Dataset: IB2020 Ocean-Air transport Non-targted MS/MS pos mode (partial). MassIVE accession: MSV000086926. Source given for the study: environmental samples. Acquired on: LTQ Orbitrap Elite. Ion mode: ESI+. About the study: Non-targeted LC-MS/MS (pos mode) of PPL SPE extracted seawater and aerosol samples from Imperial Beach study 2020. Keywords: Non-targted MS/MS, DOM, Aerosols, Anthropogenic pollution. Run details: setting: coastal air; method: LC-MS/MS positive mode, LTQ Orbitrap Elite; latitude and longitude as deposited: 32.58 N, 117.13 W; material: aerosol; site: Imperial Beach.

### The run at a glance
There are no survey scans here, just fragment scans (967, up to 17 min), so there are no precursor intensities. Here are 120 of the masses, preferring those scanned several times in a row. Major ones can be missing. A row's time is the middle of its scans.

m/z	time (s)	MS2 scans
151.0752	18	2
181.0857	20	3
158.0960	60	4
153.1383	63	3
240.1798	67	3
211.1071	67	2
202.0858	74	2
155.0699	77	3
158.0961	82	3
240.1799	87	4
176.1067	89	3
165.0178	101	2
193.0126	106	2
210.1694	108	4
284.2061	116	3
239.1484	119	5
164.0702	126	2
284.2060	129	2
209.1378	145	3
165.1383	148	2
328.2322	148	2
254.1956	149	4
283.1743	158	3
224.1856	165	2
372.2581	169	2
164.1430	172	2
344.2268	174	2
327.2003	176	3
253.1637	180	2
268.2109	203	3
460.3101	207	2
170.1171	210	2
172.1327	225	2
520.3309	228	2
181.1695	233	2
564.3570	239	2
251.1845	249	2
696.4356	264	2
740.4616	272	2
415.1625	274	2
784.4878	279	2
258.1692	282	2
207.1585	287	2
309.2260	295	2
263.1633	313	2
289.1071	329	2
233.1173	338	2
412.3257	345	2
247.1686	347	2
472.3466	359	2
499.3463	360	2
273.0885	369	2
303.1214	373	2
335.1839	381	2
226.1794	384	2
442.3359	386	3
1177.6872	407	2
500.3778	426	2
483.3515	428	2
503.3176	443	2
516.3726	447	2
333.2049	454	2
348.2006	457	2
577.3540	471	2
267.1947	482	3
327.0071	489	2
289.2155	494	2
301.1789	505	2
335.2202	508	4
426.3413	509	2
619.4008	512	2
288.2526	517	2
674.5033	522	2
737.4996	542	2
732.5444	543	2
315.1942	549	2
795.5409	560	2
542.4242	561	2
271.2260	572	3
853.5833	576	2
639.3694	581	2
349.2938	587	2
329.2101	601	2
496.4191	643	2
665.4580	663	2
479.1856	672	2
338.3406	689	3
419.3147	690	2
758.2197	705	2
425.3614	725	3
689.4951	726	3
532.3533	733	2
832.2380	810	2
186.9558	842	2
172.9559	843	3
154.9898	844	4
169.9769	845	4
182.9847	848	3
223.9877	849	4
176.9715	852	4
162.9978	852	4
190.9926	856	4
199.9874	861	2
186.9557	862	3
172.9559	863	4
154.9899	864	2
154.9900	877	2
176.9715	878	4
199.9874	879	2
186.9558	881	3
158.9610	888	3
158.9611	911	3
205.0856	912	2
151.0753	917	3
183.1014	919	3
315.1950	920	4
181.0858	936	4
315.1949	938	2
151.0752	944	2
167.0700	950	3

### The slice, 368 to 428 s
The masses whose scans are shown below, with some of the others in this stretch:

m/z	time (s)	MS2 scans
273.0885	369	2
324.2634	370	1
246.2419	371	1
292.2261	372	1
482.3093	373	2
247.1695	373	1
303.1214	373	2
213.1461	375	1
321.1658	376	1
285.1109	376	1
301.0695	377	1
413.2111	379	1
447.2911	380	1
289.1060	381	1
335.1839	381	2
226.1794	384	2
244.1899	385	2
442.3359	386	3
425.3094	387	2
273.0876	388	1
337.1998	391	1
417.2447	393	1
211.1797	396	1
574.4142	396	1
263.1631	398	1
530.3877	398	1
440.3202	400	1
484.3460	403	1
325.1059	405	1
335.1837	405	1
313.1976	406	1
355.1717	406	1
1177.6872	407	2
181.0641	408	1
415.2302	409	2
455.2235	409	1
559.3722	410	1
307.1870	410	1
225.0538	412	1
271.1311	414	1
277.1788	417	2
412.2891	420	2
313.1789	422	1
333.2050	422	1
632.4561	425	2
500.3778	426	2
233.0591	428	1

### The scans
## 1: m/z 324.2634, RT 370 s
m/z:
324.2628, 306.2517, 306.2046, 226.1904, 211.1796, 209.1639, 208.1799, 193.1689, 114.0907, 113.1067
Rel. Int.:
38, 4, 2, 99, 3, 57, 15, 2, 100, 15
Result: Ion C18H34N3O2+, likely [M+H]+ of C18H33N3O2; structure open.
Peak formulas, by exact mass: m/z 113.1067 C6H13N2+; m/z 114.0907 C6H12NO+; m/z 208.1799 C12H22N3+; m/z 209.1639 C12H21N2O+; m/z 226.1904 C12H24N3O+ loss of C6H10O; m/z 324.2628 C18H34N3O2+ (precursor)
Chance of each structure for C18H33N3O2 [M+H]+: CCCCCC(=O)NCCCCCC(=O)NCCCCCC#N (in silico) (10%); something else (90%)

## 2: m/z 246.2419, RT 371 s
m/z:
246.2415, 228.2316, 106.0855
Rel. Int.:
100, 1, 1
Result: Composition C14H32NO2+; not identified further.
Peak formulas, by exact mass: m/z 228.2316 C14H30NO+ loss of H2O; m/z 246.2415 C14H32NO2+ (precursor)

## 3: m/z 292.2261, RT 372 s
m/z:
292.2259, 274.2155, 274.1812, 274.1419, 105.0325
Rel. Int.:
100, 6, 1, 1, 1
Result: Ion C18H30NO2+, likely [M+H]+ of C18H29NO2; structure open.
Peak formulas, by exact mass: m/z 105.0325 C7H5O+; m/z 274.2155 C18H28NO+ loss of H2O; m/z 292.2259 C18H30NO2+ (precursor)
Chance of each structure: CC12CCC3C(CCC4NC(=O)CCC43C)C1CCC2O as [M+H]+ (14%); CC12CCC3C(CCC4C(=O)NCCC43C)C1CCC2O as [M+H]+ (8%); CC12CCC3C(CCC45CC34CCC5=O)C1CCC2O as [M+NH4]+ (6%); something else (72%)

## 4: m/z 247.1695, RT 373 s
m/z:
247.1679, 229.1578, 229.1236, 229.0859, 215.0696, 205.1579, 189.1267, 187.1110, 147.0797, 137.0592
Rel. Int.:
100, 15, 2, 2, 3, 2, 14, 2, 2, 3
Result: Ion C16H23O2+, likely [M+H]+ of C16H22O2; structure open.
Peak formulas, by exact mass: m/z 137.0592 C8H9O2+; m/z 147.0797 C10H11O+; m/z 187.1110 C13H15O+ loss of C3H8O; m/z 189.1267 C13H17O+ loss of C3H6O; m/z 205.1579 C14H21O+ loss of C2H2O; m/z 229.1578 C16H21O+ loss of H2O; m/z 247.1679 C16H23O2+ (precursor)
Chance of each structure for C16H22O2 [M+H]+: CC(=O)C=C(C)C=CC1C(C)=CC(=O)CC1(C)C (6%); 10-butyl-2-methyltricyclo[6.3.0.01,5]undec-10-ene-3,7-dione, CCCCC1=CC23C(CC(=O)C2C)CC(=O)C3C1 (5%); something else (89%)

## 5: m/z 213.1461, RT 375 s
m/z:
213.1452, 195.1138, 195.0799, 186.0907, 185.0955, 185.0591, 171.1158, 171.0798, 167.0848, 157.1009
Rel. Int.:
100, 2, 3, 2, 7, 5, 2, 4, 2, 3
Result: Formula: undetermined. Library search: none.

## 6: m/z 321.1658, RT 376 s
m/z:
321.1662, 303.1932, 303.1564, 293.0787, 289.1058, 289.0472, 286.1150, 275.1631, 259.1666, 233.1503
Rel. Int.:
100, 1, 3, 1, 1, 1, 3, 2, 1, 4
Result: Ion formula probably C16H26NaO5+. This scan alone may not settle the call.

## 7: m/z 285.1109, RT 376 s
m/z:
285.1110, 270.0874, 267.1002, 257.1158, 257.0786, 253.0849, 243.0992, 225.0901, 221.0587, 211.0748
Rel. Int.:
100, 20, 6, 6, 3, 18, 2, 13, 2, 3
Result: Composition C17H17O4+; not identified further.
Peak formulas, by exact mass: m/z 211.0748 C14H11O2+ loss of C3H6O2; m/z 221.0587 C15H9O2+; m/z 225.0901 C15H13O2+ loss of C2H4O2; m/z 253.0849 C16H13O3+ loss of CH4O; m/z 257.1158 C16H17O3+ loss of CO; m/z 267.1002 C17H15O3+ loss of H2O; m/z 270.0874 C16H14O4+•; m/z 285.1110 C17H17O4+ (precursor)

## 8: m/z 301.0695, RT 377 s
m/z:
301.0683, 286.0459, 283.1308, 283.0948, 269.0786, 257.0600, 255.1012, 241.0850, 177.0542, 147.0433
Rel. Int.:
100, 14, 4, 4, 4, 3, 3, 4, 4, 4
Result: Composition C16H13O6+; not identified further.

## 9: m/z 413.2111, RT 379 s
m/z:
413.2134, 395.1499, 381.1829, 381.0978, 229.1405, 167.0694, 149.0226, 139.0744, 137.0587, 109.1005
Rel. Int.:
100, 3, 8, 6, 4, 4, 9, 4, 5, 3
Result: Fragments with one fitting formula: 109.1005 C8H13+. Formula: undetermined. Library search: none.

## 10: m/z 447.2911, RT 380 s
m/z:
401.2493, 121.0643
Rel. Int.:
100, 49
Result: [M+Na]+ of C21H44O8; best candidate, uncertain: PPG (7), CC(O)COC(C)COC(C)COC(C)COC(C)COC(C)COC(C)CO. This ion alone may not settle the call.
Peak formulas, by exact mass: m/z 121.0643 C8H9O+; m/z 401.2493 C19H38NaO7+ loss of C2H6O

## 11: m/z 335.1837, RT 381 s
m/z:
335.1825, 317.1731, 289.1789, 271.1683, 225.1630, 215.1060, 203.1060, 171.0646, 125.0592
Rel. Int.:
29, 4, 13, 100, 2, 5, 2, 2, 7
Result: Ion formula probably C19H27O5+.
Peak formulas, by exact mass: m/z 125.0592 C7H9O2+; m/z 215.1060 C14H15O2+; m/z 271.1683 C18H23O2+ loss of CH2O2 + H2O; m/z 289.1789 C18H25O3+ loss of CH2O2; m/z 335.1825 C19H27O5+ (precursor)

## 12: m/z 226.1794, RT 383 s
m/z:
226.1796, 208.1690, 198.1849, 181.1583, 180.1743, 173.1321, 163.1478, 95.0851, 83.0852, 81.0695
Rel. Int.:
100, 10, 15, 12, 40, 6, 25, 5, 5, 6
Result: Composition C13H24NO2+; not identified further.
Peak formulas, by exact mass: m/z 81.0695 C6H9+; m/z 83.0852 C6H11+; m/z 95.0851 C7H11+; m/z 163.1478 C12H19+ loss of CH5NO2; m/z 173.1321 C13H17+ loss of 2 H2O + NH3; m/z 180.1743 C12H22N+ loss of CH2O2; m/z 181.1583 C12H21O+ loss of CH3NO; m/z 198.1849 C12H24NO+ loss of CO; m/z 208.1690 C13H22NO+ loss of H2O; m/z 226.1796 C13H24NO2+ (precursor)

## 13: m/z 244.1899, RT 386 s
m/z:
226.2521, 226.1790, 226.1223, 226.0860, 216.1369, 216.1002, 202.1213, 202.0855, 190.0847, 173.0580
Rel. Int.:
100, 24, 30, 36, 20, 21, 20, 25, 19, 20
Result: Ion formula probably C13H26NO3+. This scan alone may not settle the call.

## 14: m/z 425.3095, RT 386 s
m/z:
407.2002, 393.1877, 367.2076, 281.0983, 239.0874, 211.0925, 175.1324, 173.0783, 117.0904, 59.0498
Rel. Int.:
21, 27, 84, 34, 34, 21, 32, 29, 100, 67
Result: Likely PPG (7), CC(O)COC(C)COC(C)COC(C)COC(C)COC(C)COC(C)CO (C21H44O8, [M+H]+).

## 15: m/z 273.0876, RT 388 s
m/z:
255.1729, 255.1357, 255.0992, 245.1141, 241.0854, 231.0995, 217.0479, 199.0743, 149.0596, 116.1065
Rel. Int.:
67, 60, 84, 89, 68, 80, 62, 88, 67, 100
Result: Formula: undetermined. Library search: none.

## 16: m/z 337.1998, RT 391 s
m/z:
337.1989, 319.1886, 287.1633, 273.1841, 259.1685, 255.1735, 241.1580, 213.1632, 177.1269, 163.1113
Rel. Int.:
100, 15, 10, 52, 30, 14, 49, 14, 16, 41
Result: Composition C19H29O5+; not identified further.
Peak formulas, by exact mass: m/z 163.1113 C11H15O+; m/z 177.1269 C12H17O+; m/z 213.1632 C16H21+; m/z 241.1580 C17H21O+; m/z 255.1735 C18H23O+; m/z 259.1685 C17H23O2+ loss of C2H6O3; m/z 273.1841 C18H25O2+ loss of CH2O2 + H2O; m/z 287.1633 C18H23O3+; m/z 319.1886 C19H27O4+ loss of H2O; m/z 337.1989 C19H29O5+ (precursor)

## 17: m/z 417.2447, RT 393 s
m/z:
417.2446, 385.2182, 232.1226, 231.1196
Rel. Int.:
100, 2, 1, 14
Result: Ion C19H38NaO8+, likely [M+Na]+ of C19H38O8; structure open. This ion alone may not settle the call.
Peak formulas, by exact mass: m/z 231.1196 C9H20NaO5+; m/z 385.2182 C18H34NaO7+ loss of CH4O; m/z 417.2446 C19H38NaO8+ (precursor)

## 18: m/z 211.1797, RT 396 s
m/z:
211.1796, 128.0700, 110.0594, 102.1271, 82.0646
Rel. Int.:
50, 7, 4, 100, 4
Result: Composition C12H23N2O+; not identified further.
Peak formulas, by exact mass: m/z 102.1271 C6H16N+; m/z 211.1796 C12H23N2O+ (precursor)

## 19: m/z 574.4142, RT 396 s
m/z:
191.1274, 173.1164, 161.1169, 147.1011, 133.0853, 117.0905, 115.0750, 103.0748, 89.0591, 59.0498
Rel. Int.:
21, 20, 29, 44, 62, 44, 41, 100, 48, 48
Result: Ion C27H60NO11+, likely [M+NH4]+ of C27H56O11; structure open.
Peak formulas, by exact mass: m/z 59.0498 C3H7O+; m/z 89.0591 C4H9O2+; m/z 103.0748 C5H11O2+; m/z 115.0750 C6H11O2+; m/z 117.0905 C6H13O2+; m/z 133.0853 C6H13O3+; m/z 147.1011 C7H15O3+; m/z 161.1169 C8H17O3+; m/z 173.1164 C9H17O3+; m/z 191.1274 C9H19O4+

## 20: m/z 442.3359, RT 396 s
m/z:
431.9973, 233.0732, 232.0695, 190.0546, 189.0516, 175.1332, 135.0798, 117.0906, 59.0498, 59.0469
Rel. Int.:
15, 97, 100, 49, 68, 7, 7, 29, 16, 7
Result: Composition C21H48NO8+; not identified further. This scan alone may not settle the call. Much of the strong signal is not assigned to this ion.

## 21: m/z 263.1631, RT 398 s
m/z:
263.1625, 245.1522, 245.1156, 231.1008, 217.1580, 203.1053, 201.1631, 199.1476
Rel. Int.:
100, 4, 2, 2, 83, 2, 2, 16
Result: Composition C16H23O3+; not identified further.
Peak formulas, by exact mass: m/z 199.1476 C15H19+ loss of CH2O2 + H2O; m/z 217.1580 C15H21O+ loss of CH2O2; m/z 245.1522 C16H21O2+ loss of H2O; m/z 263.1625 C16H23O3+ (precursor)

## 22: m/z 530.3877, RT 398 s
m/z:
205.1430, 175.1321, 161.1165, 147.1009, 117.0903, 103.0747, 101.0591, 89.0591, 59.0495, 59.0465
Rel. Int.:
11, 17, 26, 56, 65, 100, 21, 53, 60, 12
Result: Ion C25H56NO10+, likely [M+NH4]+ of C25H52O10; structure open.
Peak formulas, by exact mass: m/z 59.0495 C3H7O+; m/z 89.0591 C4H9O2+; m/z 101.0591 C5H9O2+; m/z 103.0747 C5H11O2+; m/z 117.0903 C6H13O2+; m/z 147.1009 C7H15O3+; m/z 161.1165 C8H17O3+; m/z 175.1321 C9H19O3+; m/z 205.1430 C10H21O4+
Chance of each structure for C25H52O10 [M+NH4]+: CC(CO)OCC(C)OCC(C)OCC(C)OCC(C)OCC(C)OCC(C)OCCOCCO (in silico) (13%); something else (87%)

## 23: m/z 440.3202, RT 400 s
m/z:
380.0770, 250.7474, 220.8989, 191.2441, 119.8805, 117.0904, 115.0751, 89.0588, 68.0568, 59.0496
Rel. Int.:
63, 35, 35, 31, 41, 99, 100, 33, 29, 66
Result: Ion C21H46NO8+, likely [M+NH4]+ of C21H42O8; structure open. Likely class: Organooxygen compounds. This scan alone may not settle the call.
Peak formulas, by exact mass: m/z 59.0496 C3H7O+; m/z 89.0588 C4H9O2+; m/z 115.0751 C6H11O2+; m/z 117.0904 C6H13O2+
Chance of each structure for C21H42O8 [M+NH4]+: CC(O)COC(C)COC(C)COC(C)COC(C)COC(C)COCC1CO1 (in silico) (11%); something else (89%)

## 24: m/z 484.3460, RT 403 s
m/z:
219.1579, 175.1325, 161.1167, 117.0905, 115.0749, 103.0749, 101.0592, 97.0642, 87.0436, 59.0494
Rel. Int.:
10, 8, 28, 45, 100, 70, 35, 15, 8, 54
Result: Ion C23H50NO9+, likely [M+NH4]+ of C23H46O9; structure open.
Peak formulas, by exact mass: m/z 59.0494 C3H7O+; m/z 87.0436 C4H7O2+; m/z 97.0642 C6H9O+; m/z 101.0592 C5H9O2+; m/z 103.0749 C5H11O2+; m/z 115.0749 C6H11O2+; m/z 117.0905 C6H13O2+; m/z 161.1167 C8H17O3+; m/z 175.1325 C9H19O3+; m/z 219.1579 C11H23O4+

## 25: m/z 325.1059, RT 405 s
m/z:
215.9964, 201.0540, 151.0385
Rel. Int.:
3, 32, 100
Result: Ion C19H17O5+, likely [M+H]+ of C19H16O5; structure open.
Peak formulas, by exact mass: m/z 151.0385 C8H7O3+; m/z 201.0540 C12H9O3+

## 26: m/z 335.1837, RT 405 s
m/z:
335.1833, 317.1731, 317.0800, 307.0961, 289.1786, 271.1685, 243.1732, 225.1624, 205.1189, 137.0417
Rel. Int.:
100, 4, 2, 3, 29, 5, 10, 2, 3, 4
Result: Ion C19H27O5+, likely [M+H]+ of C19H26O5; structure open.
Peak formulas, by exact mass: m/z 225.1624 C17H21+; m/z 243.1732 C17H23O+ loss of C2H4O4; m/z 271.1685 C18H23O2+ loss of CH2O2 + H2O; m/z 289.1786 C18H25O3+ loss of CH2O2; m/z 317.1731 C19H25O4+ loss of H2O; m/z 335.1833 C19H27O5+ (precursor)

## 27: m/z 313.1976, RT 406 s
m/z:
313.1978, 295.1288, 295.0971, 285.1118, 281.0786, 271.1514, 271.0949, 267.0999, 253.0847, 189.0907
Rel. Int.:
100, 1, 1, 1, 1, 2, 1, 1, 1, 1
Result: Composition C15H30NaO5+; not identified further. This scan alone may not settle the call.

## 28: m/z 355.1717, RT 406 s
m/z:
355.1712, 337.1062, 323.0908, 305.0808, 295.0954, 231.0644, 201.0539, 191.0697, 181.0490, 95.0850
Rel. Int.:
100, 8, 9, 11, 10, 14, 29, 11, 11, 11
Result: Ion formula probably C16H28NaO7+. This spectrum alone may not be enough to confirm it.

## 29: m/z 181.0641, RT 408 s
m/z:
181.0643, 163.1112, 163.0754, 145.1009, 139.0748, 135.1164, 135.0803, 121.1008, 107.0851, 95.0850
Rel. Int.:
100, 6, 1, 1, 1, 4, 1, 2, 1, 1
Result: Fragments with one fitting formula: 107.0851 C8H11+. Formula: undetermined. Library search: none.

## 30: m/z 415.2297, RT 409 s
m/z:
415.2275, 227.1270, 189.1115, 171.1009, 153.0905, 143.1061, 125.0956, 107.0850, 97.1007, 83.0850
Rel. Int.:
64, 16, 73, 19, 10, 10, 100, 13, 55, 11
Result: Fragments with one fitting formula: 171.1009 C9H15O3+, 153.0905 C9H13O2+, 143.1061 C8H15O2+, 125.0956 C8H13O+, 107.0850 C8H11+, 97.1007 C7H13+, 83.0850 C6H11+. Tentative formulas, best first: C19H36NaO8+, score 0.08. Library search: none.

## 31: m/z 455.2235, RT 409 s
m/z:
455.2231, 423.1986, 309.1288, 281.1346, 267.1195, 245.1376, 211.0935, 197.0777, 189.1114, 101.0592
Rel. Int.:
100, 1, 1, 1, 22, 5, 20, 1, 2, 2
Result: Ion C21H36NaO9+, likely [M+Na]+ of C21H36O9; structure open. Likely class: Glycerolipids.
Peak formulas, by exact mass: m/z 101.0592 C5H9O2+; m/z 189.1114 C9H17O4+; m/z 197.0777 C8H14NaO4+; m/z 211.0935 C9H16NaO4+; m/z 245.1376 C12H21O5+; m/z 267.1195 C12H20NaO5+; m/z 423.1986 C20H32NaO8+ loss of CH4O; m/z 455.2231 C21H36NaO9+ (precursor)

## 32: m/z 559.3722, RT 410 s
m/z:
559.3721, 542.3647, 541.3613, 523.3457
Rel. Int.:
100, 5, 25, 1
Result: Ion formula probably C32H51N2O6+.
Peak formulas, by exact mass: m/z 541.3613 C32H49N2O5+ loss of H2O; m/z 559.3721 C32H51N2O6+ (precursor)
Chance of each structure for C32H50N2O6 [M+H]+: CC1CC(C)CC(C)C(O)C(C#N)=CC=CCC(C2CCCC2C(=O)N2CCOCC2)OC(=O)CC(O)C(C)C1 (12%); CC1(C)CC(C(CC(=O)O)NC(=O)CON=C2C=C3CCC4C(CCC5(C)C4CCC5(C)O)C3(C)CC2)CCO1 (4%); something else (84%)

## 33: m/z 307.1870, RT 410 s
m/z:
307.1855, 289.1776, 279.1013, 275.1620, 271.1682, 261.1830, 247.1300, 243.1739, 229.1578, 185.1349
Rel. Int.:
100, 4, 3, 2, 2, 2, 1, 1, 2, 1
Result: Ion formula probably C16H28NaO4+. This spectrum alone may not be enough to confirm it.

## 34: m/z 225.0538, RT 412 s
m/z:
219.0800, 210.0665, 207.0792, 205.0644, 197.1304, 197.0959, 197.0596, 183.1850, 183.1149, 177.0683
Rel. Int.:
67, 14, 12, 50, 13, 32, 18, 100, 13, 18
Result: Neutral losses: CO to 197.0596. Formula: undetermined. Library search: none.

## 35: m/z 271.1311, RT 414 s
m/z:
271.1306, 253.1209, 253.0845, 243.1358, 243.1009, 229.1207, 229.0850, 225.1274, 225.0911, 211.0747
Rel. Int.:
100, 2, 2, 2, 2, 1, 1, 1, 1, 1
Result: Neutral losses: H2O to 253.1209, CO to 243.1358, C2H4 to 243.1009, C3H6 to 229.0850. Formula: undetermined. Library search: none.

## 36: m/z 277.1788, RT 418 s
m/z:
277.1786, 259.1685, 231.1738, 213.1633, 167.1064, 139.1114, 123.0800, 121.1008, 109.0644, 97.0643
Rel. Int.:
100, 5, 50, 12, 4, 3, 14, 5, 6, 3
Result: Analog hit: Steviol | C=C1CC23CCC4C(C)(C(=O)O)CCCC4(C)C2CCC1(O)C3 | [M+H]+ | delta -42.0470 | -C3H6. (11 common, 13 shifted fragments) Likely C17H24O3, observed as [M+H]+. The scaffold is a hypothesis.
Peak formulas, by exact mass: m/z 97.0643 C6H9O+; m/z 121.1008 C9H13+; m/z 123.0800 C8H11O+; m/z 139.1114 C9H15O+; m/z 213.1633 C16H21+ loss of CH2O2 + H2O; m/z 231.1738 C16H23O+ loss of CH2O2; m/z 259.1685 C17H23O2+ loss of H2O; m/z 277.1786 C17H25O3+ (precursor)

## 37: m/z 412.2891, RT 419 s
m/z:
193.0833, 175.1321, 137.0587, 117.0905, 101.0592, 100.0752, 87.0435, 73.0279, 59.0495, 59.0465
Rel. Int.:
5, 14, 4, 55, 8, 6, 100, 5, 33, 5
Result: Ion C19H42NO8+, likely [M+NH4]+ of C19H38O8; structure open.
Peak formulas, by exact mass: m/z 59.0495 C3H7O+; m/z 73.0279 C3H5O2+; m/z 87.0435 C4H7O2+; m/z 101.0592 C5H9O2+; m/z 117.0905 C6H13O2+; m/z 137.0587 C8H9O2+; m/z 175.1321 C9H19O3+

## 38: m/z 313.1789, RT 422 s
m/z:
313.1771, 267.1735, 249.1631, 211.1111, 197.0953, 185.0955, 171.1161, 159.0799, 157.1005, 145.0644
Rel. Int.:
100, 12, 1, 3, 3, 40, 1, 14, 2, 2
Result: Composition C20H25O3+; not identified further.
Peak formulas, by exact mass: m/z 159.0799 C11H11O+; m/z 185.0955 C13H13O+; m/z 197.0953 C14H13O+; m/z 211.1111 C15H15O+; m/z 267.1735 C19H23O+ loss of CH2O2; m/z 313.1771 C20H25O3+ (precursor)

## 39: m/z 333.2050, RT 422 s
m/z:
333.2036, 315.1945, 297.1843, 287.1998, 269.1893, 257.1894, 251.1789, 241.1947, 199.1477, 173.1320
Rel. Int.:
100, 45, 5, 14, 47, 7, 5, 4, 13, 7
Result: Ion C20H29O4+, likely [M+H]+ of C20H28O4; structure open.
Peak formulas, by exact mass: m/z 173.1320 C13H17+; m/z 199.1477 C15H19+; m/z 241.1947 C18H25+ loss of C2H4O4; m/z 251.1789 C19H23+; m/z 257.1894 C18H25O+ loss of C2H4O3; m/z 269.1893 C19H25O+ loss of CH2O2 + H2O; m/z 287.1998 C19H27O2+ loss of CH2O2; m/z 297.1843 C20H25O2+ loss of 2 H2O; m/z 315.1945 C20H27O3+ loss of H2O; m/z 333.2036 C20H29O4+ (precursor)
Chance of each structure for C20H28O4 [M+H]+: CC(C)(O)c1ccc2c(c1)C(O)CC1C(C)(C(=O)O)CCCC21C (16%); Marrubiin, CC1CC2OC(=O)C3(C)CCCC(C)(C23)C1(O)CCc1ccoc1 (3%); something else (81%)

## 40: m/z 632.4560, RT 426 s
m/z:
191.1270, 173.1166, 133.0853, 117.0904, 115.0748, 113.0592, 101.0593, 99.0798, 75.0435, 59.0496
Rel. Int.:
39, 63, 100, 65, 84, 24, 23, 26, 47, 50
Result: Ion C30H66NO12+, likely [M+NH4]+ of C30H62O12; structure open.
Peak formulas, by exact mass: m/z 59.0496 C3H7O+; m/z 75.0435 C3H7O2+; m/z 99.0798 C6H11O+; m/z 101.0593 C5H9O2+; m/z 113.0592 C6H9O2+; m/z 115.0748 C6H11O2+; m/z 117.0904 C6H13O2+; m/z 133.0853 C6H13O3+; m/z 173.1166 C9H17O3+; m/z 191.1270 C9H19O4+

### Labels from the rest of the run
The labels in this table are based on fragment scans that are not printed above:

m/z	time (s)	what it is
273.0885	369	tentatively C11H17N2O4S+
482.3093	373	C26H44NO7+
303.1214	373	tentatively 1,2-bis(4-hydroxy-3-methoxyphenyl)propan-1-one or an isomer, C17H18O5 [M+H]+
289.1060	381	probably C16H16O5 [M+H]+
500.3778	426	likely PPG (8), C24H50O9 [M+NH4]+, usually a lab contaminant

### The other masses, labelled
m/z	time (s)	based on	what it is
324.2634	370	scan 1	probably C18H33N3O2 [M+H]+
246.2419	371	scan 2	C14H32NO2+
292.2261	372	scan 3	probably C18H29NO2 [M+H]+
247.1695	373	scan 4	probably C16H22O2 [M+H]+
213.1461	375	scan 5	no label
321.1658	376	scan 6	tentatively C16H26NaO5+
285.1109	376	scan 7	C17H17O4+
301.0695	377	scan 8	probably C16H13O6+
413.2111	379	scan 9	no label
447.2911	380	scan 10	tentatively PPG (7), C21H44O8 [M+Na]+, usually a lab contaminant
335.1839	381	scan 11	tentatively C19H27O5+
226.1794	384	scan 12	C13H24NO2+
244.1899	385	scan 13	tentatively C13H26NO3+
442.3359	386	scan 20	probably C21H48NO8+ (the spectrum may be mixed)
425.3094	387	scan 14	likely PPG (7), C21H44O8 [M+H]+, usually a lab contaminant
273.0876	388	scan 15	no label
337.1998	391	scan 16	C19H29O5+
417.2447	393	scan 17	probably C19H38O8 [M+Na]+
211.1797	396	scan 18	C12H23N2O+
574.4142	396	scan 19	probably C27H56O11 [M+NH4]+
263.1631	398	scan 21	C16H23O3+
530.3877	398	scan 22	probably C25H52O10 [M+NH4]+
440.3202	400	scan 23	probably C21H42O8 [M+NH4]+
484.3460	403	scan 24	probably C23H46O9 [M+NH4]+
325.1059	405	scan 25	probably C19H16O5 [M+H]+
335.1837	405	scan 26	probably C19H26O5 [M+H]+
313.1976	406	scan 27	probably C15H30NaO5+
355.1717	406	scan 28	tentatively C16H28NaO7+
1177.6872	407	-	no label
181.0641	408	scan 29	no label
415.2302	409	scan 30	no label
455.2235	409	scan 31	probably C21H36O9 [M+Na]+
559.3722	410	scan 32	tentatively C32H51N2O6+
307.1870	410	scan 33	tentatively C16H28NaO4+
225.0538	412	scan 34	no label
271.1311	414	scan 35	no label
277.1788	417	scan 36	probably C17H24O3 [M+H]+
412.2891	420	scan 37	probably C19H38O8 [M+NH4]+
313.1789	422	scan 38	C20H25O3+
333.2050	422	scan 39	probably C20H28O4 [M+H]+
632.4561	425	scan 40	probably C30H62O12 [M+NH4]+
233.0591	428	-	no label